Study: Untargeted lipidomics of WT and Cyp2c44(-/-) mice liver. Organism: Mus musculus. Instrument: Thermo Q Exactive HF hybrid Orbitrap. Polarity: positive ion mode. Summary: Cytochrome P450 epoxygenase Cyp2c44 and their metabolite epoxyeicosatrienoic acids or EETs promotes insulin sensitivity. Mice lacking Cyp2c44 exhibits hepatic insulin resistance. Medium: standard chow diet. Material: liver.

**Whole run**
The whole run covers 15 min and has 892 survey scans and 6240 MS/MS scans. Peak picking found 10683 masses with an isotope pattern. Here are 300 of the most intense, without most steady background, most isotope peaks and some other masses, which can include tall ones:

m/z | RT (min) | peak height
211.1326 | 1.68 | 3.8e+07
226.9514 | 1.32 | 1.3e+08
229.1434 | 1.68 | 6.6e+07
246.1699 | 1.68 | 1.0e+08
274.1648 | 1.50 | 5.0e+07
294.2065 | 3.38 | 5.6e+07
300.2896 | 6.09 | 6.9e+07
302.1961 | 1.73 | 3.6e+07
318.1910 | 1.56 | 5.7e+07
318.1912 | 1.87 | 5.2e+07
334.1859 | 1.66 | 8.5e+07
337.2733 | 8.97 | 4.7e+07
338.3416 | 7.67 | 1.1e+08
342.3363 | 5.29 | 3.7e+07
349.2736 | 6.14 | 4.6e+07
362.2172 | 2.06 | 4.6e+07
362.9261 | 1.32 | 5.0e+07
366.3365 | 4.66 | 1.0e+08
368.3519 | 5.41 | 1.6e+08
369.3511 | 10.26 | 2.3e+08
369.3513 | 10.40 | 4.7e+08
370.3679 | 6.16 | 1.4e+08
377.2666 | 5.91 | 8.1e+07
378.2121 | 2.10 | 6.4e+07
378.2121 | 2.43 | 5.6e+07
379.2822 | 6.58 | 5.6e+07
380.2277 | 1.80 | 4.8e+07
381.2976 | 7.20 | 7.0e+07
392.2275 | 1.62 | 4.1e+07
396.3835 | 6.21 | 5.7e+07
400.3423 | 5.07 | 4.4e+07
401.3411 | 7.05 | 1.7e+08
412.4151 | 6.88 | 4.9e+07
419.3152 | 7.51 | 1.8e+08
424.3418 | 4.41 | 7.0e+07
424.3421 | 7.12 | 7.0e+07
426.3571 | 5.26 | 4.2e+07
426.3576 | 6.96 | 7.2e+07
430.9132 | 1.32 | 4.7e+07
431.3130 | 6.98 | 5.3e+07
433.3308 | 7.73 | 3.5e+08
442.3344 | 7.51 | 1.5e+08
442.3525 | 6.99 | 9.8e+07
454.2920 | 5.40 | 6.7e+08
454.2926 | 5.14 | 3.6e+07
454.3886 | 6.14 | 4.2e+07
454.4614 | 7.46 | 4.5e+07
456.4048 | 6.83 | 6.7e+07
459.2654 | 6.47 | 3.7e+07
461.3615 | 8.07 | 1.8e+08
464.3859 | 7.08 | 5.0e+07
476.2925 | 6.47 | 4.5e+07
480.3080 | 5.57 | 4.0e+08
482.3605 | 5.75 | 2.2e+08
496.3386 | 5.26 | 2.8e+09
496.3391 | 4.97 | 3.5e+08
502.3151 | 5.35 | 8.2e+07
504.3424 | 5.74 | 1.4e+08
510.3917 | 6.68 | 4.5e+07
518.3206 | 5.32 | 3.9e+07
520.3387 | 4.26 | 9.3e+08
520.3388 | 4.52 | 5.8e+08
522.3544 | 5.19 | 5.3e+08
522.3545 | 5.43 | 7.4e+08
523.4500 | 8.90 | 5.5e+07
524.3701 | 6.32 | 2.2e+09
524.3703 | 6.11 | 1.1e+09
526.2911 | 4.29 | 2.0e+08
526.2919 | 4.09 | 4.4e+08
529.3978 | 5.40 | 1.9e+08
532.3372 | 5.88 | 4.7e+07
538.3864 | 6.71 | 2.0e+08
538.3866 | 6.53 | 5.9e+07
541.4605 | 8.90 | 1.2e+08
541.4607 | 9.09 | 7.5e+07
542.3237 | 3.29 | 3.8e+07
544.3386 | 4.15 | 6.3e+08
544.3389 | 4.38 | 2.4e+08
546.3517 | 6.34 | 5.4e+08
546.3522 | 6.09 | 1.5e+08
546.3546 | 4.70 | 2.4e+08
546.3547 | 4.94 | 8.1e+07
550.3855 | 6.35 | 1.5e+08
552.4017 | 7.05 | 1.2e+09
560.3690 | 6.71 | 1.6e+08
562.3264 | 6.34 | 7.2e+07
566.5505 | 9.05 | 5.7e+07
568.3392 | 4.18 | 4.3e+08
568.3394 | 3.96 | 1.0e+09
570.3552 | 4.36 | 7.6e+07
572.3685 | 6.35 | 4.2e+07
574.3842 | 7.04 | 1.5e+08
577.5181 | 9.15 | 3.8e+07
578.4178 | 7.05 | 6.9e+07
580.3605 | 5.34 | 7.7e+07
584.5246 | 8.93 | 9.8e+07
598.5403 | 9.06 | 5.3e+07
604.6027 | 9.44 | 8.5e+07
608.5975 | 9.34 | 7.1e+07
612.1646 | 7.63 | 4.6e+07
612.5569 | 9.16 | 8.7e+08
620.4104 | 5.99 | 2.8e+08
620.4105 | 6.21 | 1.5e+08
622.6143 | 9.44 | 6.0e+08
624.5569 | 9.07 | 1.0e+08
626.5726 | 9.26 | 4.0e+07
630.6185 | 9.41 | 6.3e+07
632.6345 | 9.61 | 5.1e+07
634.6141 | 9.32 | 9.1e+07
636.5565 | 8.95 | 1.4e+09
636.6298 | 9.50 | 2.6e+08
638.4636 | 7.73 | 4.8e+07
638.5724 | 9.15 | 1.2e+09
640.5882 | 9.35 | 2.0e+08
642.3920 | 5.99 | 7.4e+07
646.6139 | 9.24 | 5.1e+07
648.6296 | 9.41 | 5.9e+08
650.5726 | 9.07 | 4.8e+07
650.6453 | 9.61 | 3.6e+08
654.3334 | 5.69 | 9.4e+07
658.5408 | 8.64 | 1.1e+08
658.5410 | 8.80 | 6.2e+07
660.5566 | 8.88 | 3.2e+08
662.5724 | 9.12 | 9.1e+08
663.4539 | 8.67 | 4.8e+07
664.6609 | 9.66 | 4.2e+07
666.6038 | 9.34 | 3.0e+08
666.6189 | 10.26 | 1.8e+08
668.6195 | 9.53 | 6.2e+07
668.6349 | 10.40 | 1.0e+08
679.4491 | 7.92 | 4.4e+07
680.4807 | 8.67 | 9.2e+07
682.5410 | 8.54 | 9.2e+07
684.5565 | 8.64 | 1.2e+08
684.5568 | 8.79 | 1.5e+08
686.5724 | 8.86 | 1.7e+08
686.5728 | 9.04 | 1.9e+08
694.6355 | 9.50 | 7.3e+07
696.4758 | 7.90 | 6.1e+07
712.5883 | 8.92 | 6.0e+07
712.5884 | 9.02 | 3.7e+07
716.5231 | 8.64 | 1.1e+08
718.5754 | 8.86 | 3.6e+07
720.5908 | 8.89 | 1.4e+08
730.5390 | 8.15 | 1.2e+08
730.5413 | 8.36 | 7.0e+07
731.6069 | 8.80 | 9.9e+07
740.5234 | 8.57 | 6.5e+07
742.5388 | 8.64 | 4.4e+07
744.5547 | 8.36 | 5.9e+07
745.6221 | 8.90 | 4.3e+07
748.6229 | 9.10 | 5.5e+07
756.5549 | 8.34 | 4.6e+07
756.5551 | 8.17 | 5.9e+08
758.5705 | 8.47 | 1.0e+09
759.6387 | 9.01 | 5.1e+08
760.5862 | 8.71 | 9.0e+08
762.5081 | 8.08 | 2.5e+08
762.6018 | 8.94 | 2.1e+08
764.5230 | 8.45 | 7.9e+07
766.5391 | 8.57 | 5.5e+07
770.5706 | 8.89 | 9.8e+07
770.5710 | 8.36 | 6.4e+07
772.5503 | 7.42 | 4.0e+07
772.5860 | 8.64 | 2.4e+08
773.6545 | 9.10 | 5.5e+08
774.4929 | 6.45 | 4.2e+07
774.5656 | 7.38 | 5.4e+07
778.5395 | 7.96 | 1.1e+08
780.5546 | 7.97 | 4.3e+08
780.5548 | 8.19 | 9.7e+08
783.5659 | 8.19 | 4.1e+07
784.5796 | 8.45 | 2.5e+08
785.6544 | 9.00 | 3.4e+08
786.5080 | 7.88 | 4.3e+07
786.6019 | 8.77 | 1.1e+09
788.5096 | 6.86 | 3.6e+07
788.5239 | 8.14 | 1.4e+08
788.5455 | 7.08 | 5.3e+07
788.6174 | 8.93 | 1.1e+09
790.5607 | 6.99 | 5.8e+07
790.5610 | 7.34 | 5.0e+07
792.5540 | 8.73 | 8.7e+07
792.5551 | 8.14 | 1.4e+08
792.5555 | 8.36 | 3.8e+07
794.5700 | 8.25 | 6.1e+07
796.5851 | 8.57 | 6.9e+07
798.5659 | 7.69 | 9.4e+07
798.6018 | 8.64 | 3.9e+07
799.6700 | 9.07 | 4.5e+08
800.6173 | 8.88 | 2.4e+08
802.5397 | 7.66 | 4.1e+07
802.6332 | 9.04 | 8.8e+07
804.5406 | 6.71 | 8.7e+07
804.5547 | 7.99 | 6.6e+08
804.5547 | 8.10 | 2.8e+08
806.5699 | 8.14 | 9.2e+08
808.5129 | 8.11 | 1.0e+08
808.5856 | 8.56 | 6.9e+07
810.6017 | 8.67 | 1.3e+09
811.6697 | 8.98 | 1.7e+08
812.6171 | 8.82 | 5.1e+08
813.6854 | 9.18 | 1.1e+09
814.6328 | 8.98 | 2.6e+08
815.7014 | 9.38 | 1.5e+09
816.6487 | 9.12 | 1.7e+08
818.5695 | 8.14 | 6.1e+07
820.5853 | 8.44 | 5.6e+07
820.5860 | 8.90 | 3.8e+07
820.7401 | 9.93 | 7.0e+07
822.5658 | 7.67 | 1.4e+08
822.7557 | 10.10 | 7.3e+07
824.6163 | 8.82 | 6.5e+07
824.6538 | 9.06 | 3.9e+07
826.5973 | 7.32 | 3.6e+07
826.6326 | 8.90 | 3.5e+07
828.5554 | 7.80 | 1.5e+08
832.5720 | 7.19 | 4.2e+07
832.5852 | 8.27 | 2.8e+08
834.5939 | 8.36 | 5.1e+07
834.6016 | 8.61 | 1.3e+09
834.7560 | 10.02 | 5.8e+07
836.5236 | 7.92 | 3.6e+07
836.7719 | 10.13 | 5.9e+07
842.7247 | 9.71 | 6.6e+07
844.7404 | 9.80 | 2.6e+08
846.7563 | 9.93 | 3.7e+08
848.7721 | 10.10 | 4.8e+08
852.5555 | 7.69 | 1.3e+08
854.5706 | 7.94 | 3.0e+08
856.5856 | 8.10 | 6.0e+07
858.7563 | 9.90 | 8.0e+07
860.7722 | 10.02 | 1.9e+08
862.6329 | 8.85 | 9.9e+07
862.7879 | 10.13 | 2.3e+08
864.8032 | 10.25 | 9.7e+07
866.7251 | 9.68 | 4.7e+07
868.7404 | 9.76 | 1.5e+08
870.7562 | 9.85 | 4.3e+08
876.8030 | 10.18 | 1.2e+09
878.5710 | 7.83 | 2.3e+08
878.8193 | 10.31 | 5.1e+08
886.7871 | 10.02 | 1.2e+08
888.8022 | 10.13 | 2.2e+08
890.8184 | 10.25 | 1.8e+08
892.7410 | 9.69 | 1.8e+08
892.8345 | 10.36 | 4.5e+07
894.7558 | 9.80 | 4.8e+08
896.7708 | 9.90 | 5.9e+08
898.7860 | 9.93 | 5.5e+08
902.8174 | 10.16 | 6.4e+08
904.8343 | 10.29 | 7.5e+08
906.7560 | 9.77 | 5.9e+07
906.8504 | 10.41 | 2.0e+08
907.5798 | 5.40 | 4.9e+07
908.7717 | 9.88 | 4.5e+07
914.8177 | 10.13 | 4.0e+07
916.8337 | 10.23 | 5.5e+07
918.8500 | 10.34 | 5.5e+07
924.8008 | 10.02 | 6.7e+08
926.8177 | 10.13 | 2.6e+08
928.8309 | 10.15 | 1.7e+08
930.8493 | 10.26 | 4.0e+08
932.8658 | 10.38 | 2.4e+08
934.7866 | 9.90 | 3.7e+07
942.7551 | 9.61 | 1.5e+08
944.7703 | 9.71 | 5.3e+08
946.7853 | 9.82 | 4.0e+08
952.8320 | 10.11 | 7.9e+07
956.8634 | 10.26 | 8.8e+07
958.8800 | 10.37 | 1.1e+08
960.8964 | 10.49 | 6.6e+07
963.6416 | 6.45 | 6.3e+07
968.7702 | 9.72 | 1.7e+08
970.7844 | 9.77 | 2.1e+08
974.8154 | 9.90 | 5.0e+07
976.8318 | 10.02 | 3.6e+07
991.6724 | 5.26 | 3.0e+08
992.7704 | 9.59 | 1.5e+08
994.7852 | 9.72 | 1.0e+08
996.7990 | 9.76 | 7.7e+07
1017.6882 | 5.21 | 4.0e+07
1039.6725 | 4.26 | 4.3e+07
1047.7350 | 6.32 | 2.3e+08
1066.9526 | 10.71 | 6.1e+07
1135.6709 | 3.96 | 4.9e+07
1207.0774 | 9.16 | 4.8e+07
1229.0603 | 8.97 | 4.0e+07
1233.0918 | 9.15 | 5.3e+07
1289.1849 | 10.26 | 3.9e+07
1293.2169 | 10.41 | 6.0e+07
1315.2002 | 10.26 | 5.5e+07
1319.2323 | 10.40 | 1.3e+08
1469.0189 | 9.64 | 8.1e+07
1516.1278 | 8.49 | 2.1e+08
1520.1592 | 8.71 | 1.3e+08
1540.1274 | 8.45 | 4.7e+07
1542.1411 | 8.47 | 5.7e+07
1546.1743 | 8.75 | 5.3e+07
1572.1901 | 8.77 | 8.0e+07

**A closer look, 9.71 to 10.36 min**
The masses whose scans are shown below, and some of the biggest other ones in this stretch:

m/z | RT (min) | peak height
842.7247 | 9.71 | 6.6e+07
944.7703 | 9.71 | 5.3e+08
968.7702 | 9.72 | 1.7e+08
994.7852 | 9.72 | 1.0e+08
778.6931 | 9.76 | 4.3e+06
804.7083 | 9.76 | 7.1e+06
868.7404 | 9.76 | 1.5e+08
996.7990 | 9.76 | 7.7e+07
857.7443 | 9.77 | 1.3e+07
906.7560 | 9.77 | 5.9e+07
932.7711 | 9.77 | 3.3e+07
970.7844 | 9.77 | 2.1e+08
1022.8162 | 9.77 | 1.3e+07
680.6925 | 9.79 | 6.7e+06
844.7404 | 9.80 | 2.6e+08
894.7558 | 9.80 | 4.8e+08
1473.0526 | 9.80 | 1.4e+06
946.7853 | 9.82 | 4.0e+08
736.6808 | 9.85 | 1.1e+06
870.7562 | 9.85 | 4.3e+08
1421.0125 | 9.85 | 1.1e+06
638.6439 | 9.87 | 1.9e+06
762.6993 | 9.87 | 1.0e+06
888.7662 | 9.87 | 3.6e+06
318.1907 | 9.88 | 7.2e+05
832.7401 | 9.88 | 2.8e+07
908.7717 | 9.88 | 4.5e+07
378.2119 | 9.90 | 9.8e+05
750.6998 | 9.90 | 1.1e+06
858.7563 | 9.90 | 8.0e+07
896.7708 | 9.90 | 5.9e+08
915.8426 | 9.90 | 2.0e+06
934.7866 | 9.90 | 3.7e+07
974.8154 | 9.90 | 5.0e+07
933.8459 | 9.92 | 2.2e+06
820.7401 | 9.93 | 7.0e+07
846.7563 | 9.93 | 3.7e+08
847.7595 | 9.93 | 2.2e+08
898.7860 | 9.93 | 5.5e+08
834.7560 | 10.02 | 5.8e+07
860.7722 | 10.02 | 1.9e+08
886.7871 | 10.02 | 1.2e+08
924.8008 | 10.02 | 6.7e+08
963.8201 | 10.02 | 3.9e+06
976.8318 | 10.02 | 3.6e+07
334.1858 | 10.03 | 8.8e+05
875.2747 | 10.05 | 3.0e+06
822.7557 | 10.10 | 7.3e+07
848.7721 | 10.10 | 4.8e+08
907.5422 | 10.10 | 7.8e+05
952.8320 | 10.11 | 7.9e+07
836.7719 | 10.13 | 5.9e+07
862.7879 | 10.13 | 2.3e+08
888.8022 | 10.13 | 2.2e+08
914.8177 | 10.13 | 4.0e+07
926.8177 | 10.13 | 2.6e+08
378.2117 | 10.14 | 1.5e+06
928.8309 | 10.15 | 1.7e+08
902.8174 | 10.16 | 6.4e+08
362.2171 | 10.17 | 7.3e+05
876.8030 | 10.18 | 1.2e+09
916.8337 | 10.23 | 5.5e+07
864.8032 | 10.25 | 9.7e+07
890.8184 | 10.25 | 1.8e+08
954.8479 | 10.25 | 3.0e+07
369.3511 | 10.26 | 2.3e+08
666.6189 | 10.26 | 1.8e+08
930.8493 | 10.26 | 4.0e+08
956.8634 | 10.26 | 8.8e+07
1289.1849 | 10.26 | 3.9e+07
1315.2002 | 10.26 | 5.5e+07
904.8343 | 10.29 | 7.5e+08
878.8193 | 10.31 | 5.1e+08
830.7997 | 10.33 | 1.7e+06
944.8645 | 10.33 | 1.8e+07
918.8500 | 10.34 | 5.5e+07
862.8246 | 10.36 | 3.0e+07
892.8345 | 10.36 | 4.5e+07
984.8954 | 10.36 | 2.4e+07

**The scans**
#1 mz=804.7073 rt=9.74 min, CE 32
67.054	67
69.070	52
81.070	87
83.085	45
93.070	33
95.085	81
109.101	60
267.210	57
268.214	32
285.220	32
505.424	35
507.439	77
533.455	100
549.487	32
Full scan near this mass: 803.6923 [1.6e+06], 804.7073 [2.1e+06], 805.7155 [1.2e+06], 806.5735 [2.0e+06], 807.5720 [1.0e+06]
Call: Level 3: TG 47:3 | C50H90O6 | [M+NH4]+.
Peak formulas, by exact mass:
m/z 549.487 C35H65O4+
m/z 533.455 C34H61O4+
m/z 507.439 C32H59O4+
m/z 505.424 C32H57O4+
m/z 285.220 C20H29O+
m/z 267.210 C20H27+
m/z 109.101 C8H13+
m/z 95.085 C7H11+
m/z 93.070 C7H9+
m/z 83.085 C6H11+
m/z 81.070 C6H9+
m/z 69.070 C5H9+
m/z 67.054 C5H7+

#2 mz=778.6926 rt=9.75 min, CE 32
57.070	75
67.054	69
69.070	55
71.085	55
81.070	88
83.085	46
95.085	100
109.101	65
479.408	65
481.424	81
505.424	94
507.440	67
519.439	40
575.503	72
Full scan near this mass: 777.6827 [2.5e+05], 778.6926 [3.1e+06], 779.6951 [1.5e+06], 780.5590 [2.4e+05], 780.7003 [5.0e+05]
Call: Lipid: TG 45:2 (C48H88O6, [M+NH4]+).
Peak formulas, by exact mass:
m/z 575.503 C37H67O4+
m/z 519.439 C33H59O4+
m/z 507.440 C32H59O4+
m/z 505.424 C32H57O4+
m/z 481.424 C30H57O4+
m/z 479.408 C30H55O4+
m/z 109.101 C8H13+
m/z 95.085 C7H11+
m/z 83.085 C6H11+
m/z 81.070 C6H9+
m/z 71.085 C5H11+
m/z 69.070 C5H9+
m/z 67.054 C5H7+
m/z 57.070 C4H9+

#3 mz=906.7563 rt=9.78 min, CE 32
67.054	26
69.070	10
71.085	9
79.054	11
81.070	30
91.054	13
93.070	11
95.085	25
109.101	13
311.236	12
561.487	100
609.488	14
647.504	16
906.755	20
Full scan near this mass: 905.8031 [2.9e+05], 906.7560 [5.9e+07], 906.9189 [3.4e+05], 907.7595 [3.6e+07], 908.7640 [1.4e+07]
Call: [M+NH4]+ of TG 55:8, C58H96O6 (rule-based lipid annotation).
Peak formulas, by exact mass:
m/z 906.755 C58H100NO6+ (precursor)
m/z 647.504 C43H67O4+
m/z 609.488 C40H65O4+
m/z 561.487 C36H65O4+
m/z 311.236 C22H31O+
m/z 109.101 C8H13+
m/z 95.085 C7H11+
m/z 93.070 C7H9+
m/z 91.054 C7H7+
m/z 81.070 C6H9+
m/z 79.054 C6H7+
m/z 71.085 C5H11+
m/z 69.070 C5H9+
m/z 67.054 C5H7+

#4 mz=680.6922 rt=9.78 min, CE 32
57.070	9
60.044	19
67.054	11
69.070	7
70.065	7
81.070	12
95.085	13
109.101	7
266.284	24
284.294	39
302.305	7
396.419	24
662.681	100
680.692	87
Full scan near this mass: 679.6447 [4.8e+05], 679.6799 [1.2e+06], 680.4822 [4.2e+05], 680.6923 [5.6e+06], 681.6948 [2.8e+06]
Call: A weak lead: Cer 44:0;O2, C44H89NO3, [M+H]+.
Peak formulas, by exact mass:
m/z 680.692 C44H90NO3+ (precursor)
m/z 662.681 C44H88NO2+
m/z 396.419 C26H54NO+
m/z 302.305 C18H40NO2+
m/z 284.294 C18H38NO+
m/z 266.284 C18H36N+
m/z 109.101 C8H13+
m/z 95.085 C7H11+
m/z 81.070 C6H9+
m/z 70.065 C4H8N+
m/z 69.070 C5H9+
m/z 67.054 C5H7+
m/z 60.044 C2H6NO+
m/z 57.070 C4H9+

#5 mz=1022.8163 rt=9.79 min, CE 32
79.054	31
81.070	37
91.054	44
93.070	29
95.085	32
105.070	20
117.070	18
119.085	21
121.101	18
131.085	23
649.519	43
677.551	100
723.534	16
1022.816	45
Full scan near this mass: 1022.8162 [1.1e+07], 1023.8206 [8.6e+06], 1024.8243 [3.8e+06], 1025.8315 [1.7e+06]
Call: Best ion formula, uncertain: C67H108NO6+.
Peak formulas, by exact mass:
m/z 1022.816 C67H108NO6+ (precursor)
m/z 723.534 C49H71O4+
m/z 677.551 C45H73O4+
m/z 649.519 C43H69O4+
m/z 131.085 C10H11+
m/z 119.085 C9H11+
m/z 117.070 C9H9+
m/z 105.070 C8H9+
m/z 95.085 C7H11+
m/z 93.070 C7H9+
m/z 91.054 C7H7+
m/z 81.070 C6H9+
m/z 79.054 C6H7+

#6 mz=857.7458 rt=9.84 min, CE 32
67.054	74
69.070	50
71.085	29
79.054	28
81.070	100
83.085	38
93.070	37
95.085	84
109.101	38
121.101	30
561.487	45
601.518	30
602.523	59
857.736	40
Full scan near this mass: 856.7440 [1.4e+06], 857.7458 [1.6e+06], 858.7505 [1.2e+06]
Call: Best ion formula, uncertain: C54H98NO6+.

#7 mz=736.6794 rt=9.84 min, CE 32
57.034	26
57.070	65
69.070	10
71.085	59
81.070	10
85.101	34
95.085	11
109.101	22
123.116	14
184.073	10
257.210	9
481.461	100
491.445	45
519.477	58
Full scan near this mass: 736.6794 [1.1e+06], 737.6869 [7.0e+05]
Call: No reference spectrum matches. Ranked ion formulas (unconfirmed): C46H90NO5+, score 0.79. The first would be C46H86O5 as [M+NH4]+. If C46H90NO5+: assigned product ions: 519.477 C34H63O3+, 491.445 C32H59O3+, 481.461 C31H61O3+, 257.210 C15H29O3+, 109.101 C8H13+, 95.085 C7H11+, 85.101 C6H13+, 81.070 C6H9+, 71.085 C5H11+, 69.070 C5H9+, 57.070 C4H9+, 57.034 C3H5O+.

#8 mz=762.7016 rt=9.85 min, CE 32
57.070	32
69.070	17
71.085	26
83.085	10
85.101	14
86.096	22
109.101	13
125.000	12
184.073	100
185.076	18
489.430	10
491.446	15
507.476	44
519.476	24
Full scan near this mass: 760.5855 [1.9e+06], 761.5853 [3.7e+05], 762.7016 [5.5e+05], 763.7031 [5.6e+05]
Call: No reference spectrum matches. Formula: undetermined. Small ions: 109.101 C8H13+, 86.096 C5H12N+, 85.101 C6H13+, 83.085 C6H11+, 71.085 C5H11+, 69.070 C5H9+, 57.070 C4H9+.

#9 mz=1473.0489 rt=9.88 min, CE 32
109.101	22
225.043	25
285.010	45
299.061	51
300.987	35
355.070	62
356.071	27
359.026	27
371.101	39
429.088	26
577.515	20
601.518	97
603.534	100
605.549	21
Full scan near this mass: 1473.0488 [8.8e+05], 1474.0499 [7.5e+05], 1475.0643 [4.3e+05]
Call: Ion formula C81H152NO17P2+; adduct and structure open. Likely class: Glycerophospholipids. This scan alone may not settle the call.
Peak formulas, by exact mass:
m/z 225.043 C7H15O4P2+
m/z 109.101 C8H13+

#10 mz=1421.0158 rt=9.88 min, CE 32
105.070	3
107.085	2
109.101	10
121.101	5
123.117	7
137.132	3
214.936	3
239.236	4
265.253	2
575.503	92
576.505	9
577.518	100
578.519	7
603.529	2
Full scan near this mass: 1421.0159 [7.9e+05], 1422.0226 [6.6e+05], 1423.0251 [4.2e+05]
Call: Best ion formula, uncertain: C77H148NO17P2+. Much of the strong signal is not assigned to this ion.

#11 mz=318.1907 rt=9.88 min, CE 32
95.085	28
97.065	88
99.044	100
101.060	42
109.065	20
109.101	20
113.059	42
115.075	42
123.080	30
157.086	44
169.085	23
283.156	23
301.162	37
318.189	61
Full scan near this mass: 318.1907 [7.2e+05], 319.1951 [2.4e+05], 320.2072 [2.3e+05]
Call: Ion formula C15H28NO6+; adduct and structure open. This scan alone may not settle the call.
Peak formulas, by exact mass:
m/z 318.189 C15H28NO6+ (precursor)
m/z 169.085 C9H13O3+
m/z 157.086 C8H13O3+
m/z 115.075 C6H11O2+
m/z 113.059 C6H9O2+
m/z 109.101 C8H13+
m/z 109.065 C7H9O+
m/z 101.060 C5H9O2+
m/z 99.044 C5H7O2+
m/z 97.065 C6H9O+
m/z 95.085 C7H11+

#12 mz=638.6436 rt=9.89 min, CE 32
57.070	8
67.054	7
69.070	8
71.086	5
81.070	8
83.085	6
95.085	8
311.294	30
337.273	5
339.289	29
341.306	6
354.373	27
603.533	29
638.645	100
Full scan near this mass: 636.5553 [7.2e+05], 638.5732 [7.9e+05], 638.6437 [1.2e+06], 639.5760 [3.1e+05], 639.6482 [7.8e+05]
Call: Best ion formula, uncertain: C41H84NO3+. The call may need more than this one scan.
Peak formulas, by exact mass:
m/z 638.645 C41H84NO3+ (precursor)
m/z 354.373 C23H48NO+
m/z 341.306 C21H41O3+
m/z 339.289 C21H39O3+
m/z 311.294 C20H39O2+
m/z 95.085 C7H11+
m/z 83.085 C6H11+
m/z 81.070 C6H9+
m/z 71.086 C5H11+
m/z 69.070 C5H9+
m/z 67.054 C5H7+
m/z 57.070 C4H9+

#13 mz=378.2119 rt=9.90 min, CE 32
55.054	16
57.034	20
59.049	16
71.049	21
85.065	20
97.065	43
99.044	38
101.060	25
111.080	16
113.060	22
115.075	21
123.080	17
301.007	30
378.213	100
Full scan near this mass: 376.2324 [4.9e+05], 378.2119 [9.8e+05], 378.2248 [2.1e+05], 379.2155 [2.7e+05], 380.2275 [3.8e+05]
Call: Best ion formula, uncertain: C17H32NO8+.
Peak formulas, by exact mass:
m/z 378.213 C17H32NO8+ (precursor)
m/z 115.075 C6H11O2+
m/z 113.060 C6H9O2+
m/z 111.080 C7H11O+
m/z 101.060 C5H9O2+
m/z 99.044 C5H7O2+
m/z 97.065 C6H9O+
m/z 85.065 C5H9O+
m/z 71.049 C4H7O+
m/z 59.049 C3H7O+
m/z 57.034 C3H5O+
m/z 55.054 C4H7+

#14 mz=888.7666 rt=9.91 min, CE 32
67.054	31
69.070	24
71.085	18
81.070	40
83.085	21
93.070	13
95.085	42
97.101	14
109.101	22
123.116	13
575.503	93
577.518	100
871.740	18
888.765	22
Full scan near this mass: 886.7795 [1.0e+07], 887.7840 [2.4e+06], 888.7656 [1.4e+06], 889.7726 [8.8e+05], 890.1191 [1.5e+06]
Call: Likely formula C55H98O7 ([M+NH4]+, ion C55H102NO7+). Likely class: Glycerolipids.
Peak formulas, by exact mass:
m/z 888.765 C55H102NO7+ (precursor)
m/z 871.740 C55H99O7+
m/z 577.518 C37H69O4+
m/z 575.503 C37H67O4+
m/z 109.101 C8H13+
m/z 97.101 C7H13+
m/z 95.085 C7H11+
m/z 93.070 C7H9+
m/z 83.085 C6H11+
m/z 81.070 C6H9+
m/z 71.085 C5H11+
m/z 69.070 C5H9+
m/z 67.054 C5H7+

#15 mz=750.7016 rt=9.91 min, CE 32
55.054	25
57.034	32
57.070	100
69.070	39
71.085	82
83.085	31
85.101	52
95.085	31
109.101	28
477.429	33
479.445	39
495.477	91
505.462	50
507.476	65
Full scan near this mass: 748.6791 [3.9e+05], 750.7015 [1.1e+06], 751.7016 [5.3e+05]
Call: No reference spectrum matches. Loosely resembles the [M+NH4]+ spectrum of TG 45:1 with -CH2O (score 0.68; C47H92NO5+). Ranked ion formulas (unconfirmed): C47H92NO5+, score 0.36. Small ions: 109.101 C8H13+, 95.085 C7H11+, 85.101 C6H13+, 83.085 C6H11+, 71.085 C5H11+, 69.070 C5H9+, 57.070 C4H9+, 57.034 C3H5O+, 55.054 C4H7+.

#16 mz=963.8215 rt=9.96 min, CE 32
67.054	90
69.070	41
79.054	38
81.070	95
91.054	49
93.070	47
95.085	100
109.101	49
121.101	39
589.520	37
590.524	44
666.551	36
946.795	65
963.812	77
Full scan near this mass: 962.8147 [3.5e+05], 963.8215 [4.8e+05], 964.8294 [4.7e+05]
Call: Ion formula C62H108NO6+; adduct and structure open. Likely class: Glycerolipids. What was isolated is the M+1 isotope of that ion.

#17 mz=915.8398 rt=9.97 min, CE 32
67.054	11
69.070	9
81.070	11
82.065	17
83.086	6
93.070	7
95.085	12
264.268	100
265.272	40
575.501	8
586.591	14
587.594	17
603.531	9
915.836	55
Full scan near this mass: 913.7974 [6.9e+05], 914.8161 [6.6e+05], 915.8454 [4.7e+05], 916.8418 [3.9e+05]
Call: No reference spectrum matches. Formula: undetermined. Small ions: 95.085 C7H11+, 93.070 C7H9+, 83.086 C6H11+, 82.065 C5H8N+, 81.070 C6H9+, 69.070 C5H9+, 67.054 C5H7+.

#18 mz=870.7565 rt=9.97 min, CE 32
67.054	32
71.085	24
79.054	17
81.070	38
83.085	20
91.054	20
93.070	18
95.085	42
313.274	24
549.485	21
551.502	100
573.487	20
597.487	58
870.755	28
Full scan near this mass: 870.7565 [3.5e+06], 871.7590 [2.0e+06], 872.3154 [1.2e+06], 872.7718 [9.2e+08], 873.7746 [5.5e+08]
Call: Best ion formula, uncertain: C53H101NNaO6+. Another ion of the same compound would help confirm this.
Peak formulas, by exact mass:
m/z 870.755 C53H101NNaO6+ (precursor)
m/z 597.487 C37H66NaO4+
m/z 313.274 C19H37O3+
m/z 95.085 C7H11+
m/z 93.070 C7H9+
m/z 91.054 C7H7+
m/z 83.085 C6H11+
m/z 81.070 C6H9+
m/z 79.054 C6H7+
m/z 71.085 C5H11+
m/z 67.054 C5H7+

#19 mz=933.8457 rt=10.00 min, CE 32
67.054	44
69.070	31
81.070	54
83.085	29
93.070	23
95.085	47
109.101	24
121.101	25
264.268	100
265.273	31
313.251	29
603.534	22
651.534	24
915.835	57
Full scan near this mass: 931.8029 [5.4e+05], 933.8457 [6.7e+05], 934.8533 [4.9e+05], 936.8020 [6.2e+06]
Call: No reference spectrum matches. Formula: undetermined. Losses from the precursor: H2O to 915.835. Small ions: 109.101 C8H13+, 95.085 C7H11+, 93.070 C7H9+, 83.085 C6H11+, 81.070 C6H9+, 69.070 C5H9+, 67.054 C5H7+.

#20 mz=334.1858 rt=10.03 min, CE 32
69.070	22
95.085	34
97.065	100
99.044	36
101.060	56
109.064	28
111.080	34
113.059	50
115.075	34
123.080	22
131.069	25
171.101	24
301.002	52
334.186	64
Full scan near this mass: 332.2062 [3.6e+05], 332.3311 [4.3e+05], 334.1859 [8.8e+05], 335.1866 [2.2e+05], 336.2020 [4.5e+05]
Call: Likely formula C15H24O7 ([M+NH4]+, ion C15H28NO7+).
Peak formulas, by exact mass:
m/z 334.186 C15H28NO7+ (precursor)
m/z 171.101 C9H15O3+
m/z 131.069 C6H11O3+
m/z 115.075 C6H11O2+
m/z 113.059 C6H9O2+
m/z 111.080 C7H11O+
m/z 109.064 C7H9O+
m/z 101.060 C5H9O2+
m/z 99.044 C5H7O2+
m/z 97.065 C6H9O+
m/z 95.085 C7H11+
m/z 69.070 C5H9+

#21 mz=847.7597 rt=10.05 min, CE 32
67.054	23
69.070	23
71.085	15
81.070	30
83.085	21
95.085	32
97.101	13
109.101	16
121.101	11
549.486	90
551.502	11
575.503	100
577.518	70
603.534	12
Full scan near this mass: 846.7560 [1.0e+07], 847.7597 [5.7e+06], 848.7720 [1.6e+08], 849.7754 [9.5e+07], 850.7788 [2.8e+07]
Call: Best ion formula, uncertain: C53H100NO6+.

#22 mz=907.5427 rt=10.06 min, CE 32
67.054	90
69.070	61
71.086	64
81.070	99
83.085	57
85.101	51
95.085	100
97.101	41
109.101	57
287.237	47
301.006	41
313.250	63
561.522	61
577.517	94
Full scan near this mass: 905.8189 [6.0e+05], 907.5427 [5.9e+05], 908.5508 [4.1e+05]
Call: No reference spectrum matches. Formula: undetermined. Small ions: 109.101 C8H13+, 97.101 C7H13+, 95.085 C7H11+, 85.101 C6H13+, 83.085 C6H11+, 81.070 C6H9+, 71.086 C5H11+, 69.070 C5H9+, 67.054 C5H7+.

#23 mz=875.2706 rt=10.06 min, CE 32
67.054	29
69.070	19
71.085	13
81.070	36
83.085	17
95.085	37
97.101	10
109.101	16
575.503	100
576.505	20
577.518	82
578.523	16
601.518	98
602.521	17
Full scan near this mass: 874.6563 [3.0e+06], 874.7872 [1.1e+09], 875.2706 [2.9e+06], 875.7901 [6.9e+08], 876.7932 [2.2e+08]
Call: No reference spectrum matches. Formula: undetermined. Small ions: 109.101 C8H13+, 97.101 C7H13+, 95.085 C7H11+, 83.085 C6H11+, 81.070 C6H9+, 71.085 C5H11+, 69.070 C5H9+, 67.054 C5H7+. The spectrum may be mixed.

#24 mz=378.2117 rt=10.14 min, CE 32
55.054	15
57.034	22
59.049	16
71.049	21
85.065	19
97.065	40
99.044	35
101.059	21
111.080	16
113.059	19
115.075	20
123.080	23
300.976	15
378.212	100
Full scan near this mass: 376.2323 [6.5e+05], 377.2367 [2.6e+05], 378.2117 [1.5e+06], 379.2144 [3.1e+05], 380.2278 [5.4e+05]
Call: Best ion formula, uncertain: C17H32NO8+. This scan alone may not settle the call.
Peak formulas, by exact mass:
m/z 378.212 C17H32NO8+ (precursor)
m/z 115.075 C6H11O2+
m/z 113.059 C6H9O2+
m/z 111.080 C7H11O+
m/z 101.059 C5H9O2+
m/z 99.044 C5H7O2+
m/z 97.065 C6H9O+
m/z 85.065 C5H9O+
m/z 71.049 C4H7O+
m/z 59.049 C3H7O+
m/z 57.034 C3H5O+
m/z 55.054 C4H7+

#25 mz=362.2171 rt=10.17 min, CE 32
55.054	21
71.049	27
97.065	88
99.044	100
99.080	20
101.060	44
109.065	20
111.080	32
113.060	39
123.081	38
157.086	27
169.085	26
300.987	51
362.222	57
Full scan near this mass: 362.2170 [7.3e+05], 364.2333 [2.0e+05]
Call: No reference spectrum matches. Formula: undetermined. Small ions: 157.086 C8H13O3+, 55.054 C4H7+.

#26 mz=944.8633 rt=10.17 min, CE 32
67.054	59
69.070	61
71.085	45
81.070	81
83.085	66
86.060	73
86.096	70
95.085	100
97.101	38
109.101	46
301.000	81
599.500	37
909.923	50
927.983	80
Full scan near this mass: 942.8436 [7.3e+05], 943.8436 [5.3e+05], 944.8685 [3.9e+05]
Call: Best ion formula, uncertain: C60H114NO6+.
Peak formulas, by exact mass:
m/z 109.101 C8H13+
m/z 97.101 C7H13+
m/z 95.085 C7H11+
m/z 83.085 C6H11+
m/z 81.070 C6H9+
m/z 71.085 C5H11+
m/z 69.070 C5H9+
m/z 67.054 C5H7+

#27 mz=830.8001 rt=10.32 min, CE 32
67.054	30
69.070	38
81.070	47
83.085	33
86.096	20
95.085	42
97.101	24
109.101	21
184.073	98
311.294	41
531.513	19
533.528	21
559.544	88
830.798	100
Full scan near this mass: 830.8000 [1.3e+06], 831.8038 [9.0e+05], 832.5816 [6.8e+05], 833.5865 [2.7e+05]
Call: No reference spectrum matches. Formula: undetermined. Small ions: 109.101 C8H13+, 97.101 C7H13+, 95.085 C7H11+, 86.096 C5H12N+, 83.085 C6H11+, 81.070 C6H9+, 69.070 C5H9+, 67.054 C5H7+.

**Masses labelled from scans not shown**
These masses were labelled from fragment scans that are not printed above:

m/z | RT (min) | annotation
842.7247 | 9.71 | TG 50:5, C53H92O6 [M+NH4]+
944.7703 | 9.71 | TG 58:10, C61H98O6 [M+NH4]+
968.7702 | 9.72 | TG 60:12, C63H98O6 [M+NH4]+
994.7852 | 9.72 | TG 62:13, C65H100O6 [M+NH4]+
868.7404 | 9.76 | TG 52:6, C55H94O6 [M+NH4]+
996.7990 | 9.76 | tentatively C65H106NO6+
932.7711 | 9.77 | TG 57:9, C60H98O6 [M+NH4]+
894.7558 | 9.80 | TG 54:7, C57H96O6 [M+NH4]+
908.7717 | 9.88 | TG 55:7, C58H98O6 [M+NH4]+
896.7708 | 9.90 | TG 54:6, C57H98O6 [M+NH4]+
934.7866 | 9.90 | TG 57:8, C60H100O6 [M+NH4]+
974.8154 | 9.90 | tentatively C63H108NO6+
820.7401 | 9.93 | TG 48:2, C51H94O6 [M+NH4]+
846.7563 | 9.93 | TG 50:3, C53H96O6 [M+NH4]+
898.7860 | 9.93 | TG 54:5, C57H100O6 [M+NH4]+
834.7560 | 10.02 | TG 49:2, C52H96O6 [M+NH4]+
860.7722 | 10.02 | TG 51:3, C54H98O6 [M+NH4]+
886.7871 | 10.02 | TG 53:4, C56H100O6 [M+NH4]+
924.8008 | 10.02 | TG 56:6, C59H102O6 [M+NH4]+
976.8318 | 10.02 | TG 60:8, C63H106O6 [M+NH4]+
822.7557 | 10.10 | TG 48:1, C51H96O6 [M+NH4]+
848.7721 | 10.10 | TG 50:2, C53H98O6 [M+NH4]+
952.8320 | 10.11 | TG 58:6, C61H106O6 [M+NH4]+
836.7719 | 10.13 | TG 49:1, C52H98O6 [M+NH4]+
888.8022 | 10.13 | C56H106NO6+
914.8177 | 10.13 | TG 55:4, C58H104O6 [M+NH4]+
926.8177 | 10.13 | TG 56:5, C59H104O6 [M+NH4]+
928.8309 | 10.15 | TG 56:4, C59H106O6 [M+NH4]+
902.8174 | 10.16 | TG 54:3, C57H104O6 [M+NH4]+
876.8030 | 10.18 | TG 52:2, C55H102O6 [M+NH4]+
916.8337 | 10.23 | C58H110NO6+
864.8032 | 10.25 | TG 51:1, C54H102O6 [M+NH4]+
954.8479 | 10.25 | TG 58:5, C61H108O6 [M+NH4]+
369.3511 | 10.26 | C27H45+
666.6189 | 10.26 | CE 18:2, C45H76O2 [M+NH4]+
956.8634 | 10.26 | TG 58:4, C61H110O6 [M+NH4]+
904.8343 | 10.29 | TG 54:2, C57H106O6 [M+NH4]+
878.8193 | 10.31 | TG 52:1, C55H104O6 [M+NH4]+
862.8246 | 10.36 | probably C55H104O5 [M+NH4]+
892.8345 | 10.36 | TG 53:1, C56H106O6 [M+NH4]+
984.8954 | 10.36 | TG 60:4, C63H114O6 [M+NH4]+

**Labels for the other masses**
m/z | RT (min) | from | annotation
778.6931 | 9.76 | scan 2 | TG 45:2, C48H88O6 [M+NH4]+
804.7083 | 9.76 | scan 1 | TG 47:3, C50H90O6 [M+NH4]+
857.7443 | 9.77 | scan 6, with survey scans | probably an isotope peak of 856.7407
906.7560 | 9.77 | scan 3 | TG 55:8, C58H96O6 [M+NH4]+
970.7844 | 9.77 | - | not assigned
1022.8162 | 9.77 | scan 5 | tentatively C67H108NO6+
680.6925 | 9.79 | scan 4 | tentatively Cer 44:0;O2, C44H89NO3 [M+H]+
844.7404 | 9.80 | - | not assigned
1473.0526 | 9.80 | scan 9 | probably C81H152NO17P2+
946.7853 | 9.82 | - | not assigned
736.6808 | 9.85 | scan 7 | not assigned
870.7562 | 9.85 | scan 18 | tentatively C53H101NNaO6+
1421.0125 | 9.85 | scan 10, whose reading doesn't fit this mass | not assigned
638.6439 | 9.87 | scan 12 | tentatively C41H84NO3+
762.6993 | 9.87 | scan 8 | not assigned
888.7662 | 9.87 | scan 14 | probably C55H98O7 [M+NH4]+
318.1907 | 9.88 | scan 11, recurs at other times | probably C15H28NO6+ (perhaps background, or a peak's tail)
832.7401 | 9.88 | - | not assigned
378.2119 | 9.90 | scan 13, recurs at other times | tentatively C17H32NO8+ (perhaps background, or a peak's tail)
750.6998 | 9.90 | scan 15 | not assigned
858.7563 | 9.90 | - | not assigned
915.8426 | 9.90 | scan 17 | not assigned
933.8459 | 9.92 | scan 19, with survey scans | probably an isotope peak of 932.8449
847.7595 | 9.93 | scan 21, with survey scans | probably an isotope peak of 846.7563
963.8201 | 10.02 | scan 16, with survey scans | probably an isotope peak of 962.8160
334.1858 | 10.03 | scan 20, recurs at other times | probably C15H24O7 [M+NH4]+ (perhaps background, or a peak's tail)
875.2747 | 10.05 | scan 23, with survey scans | probably an isotope peak of 874.6057
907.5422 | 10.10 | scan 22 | not assigned
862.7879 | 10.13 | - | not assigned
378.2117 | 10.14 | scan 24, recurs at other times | tentatively C17H32NO8+ (perhaps background, or a peak's tail)
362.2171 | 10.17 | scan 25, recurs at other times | not assigned (perhaps background, or a peak's tail)
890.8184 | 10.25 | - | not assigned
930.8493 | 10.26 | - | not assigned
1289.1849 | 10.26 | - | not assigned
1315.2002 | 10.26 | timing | probably [2M+NH4]+ of the molecule that gives 666.6189 (CE 18:2)
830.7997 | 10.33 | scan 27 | not assigned
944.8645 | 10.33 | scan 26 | tentatively C60H114NO6+
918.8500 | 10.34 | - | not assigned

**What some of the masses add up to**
- At 10.26 min, 2 masses probably come from one molecule, CE 18:2 (C45H76O2): 666.6189 [M+NH4]+ and 1315.2002 [2M+NH4]+.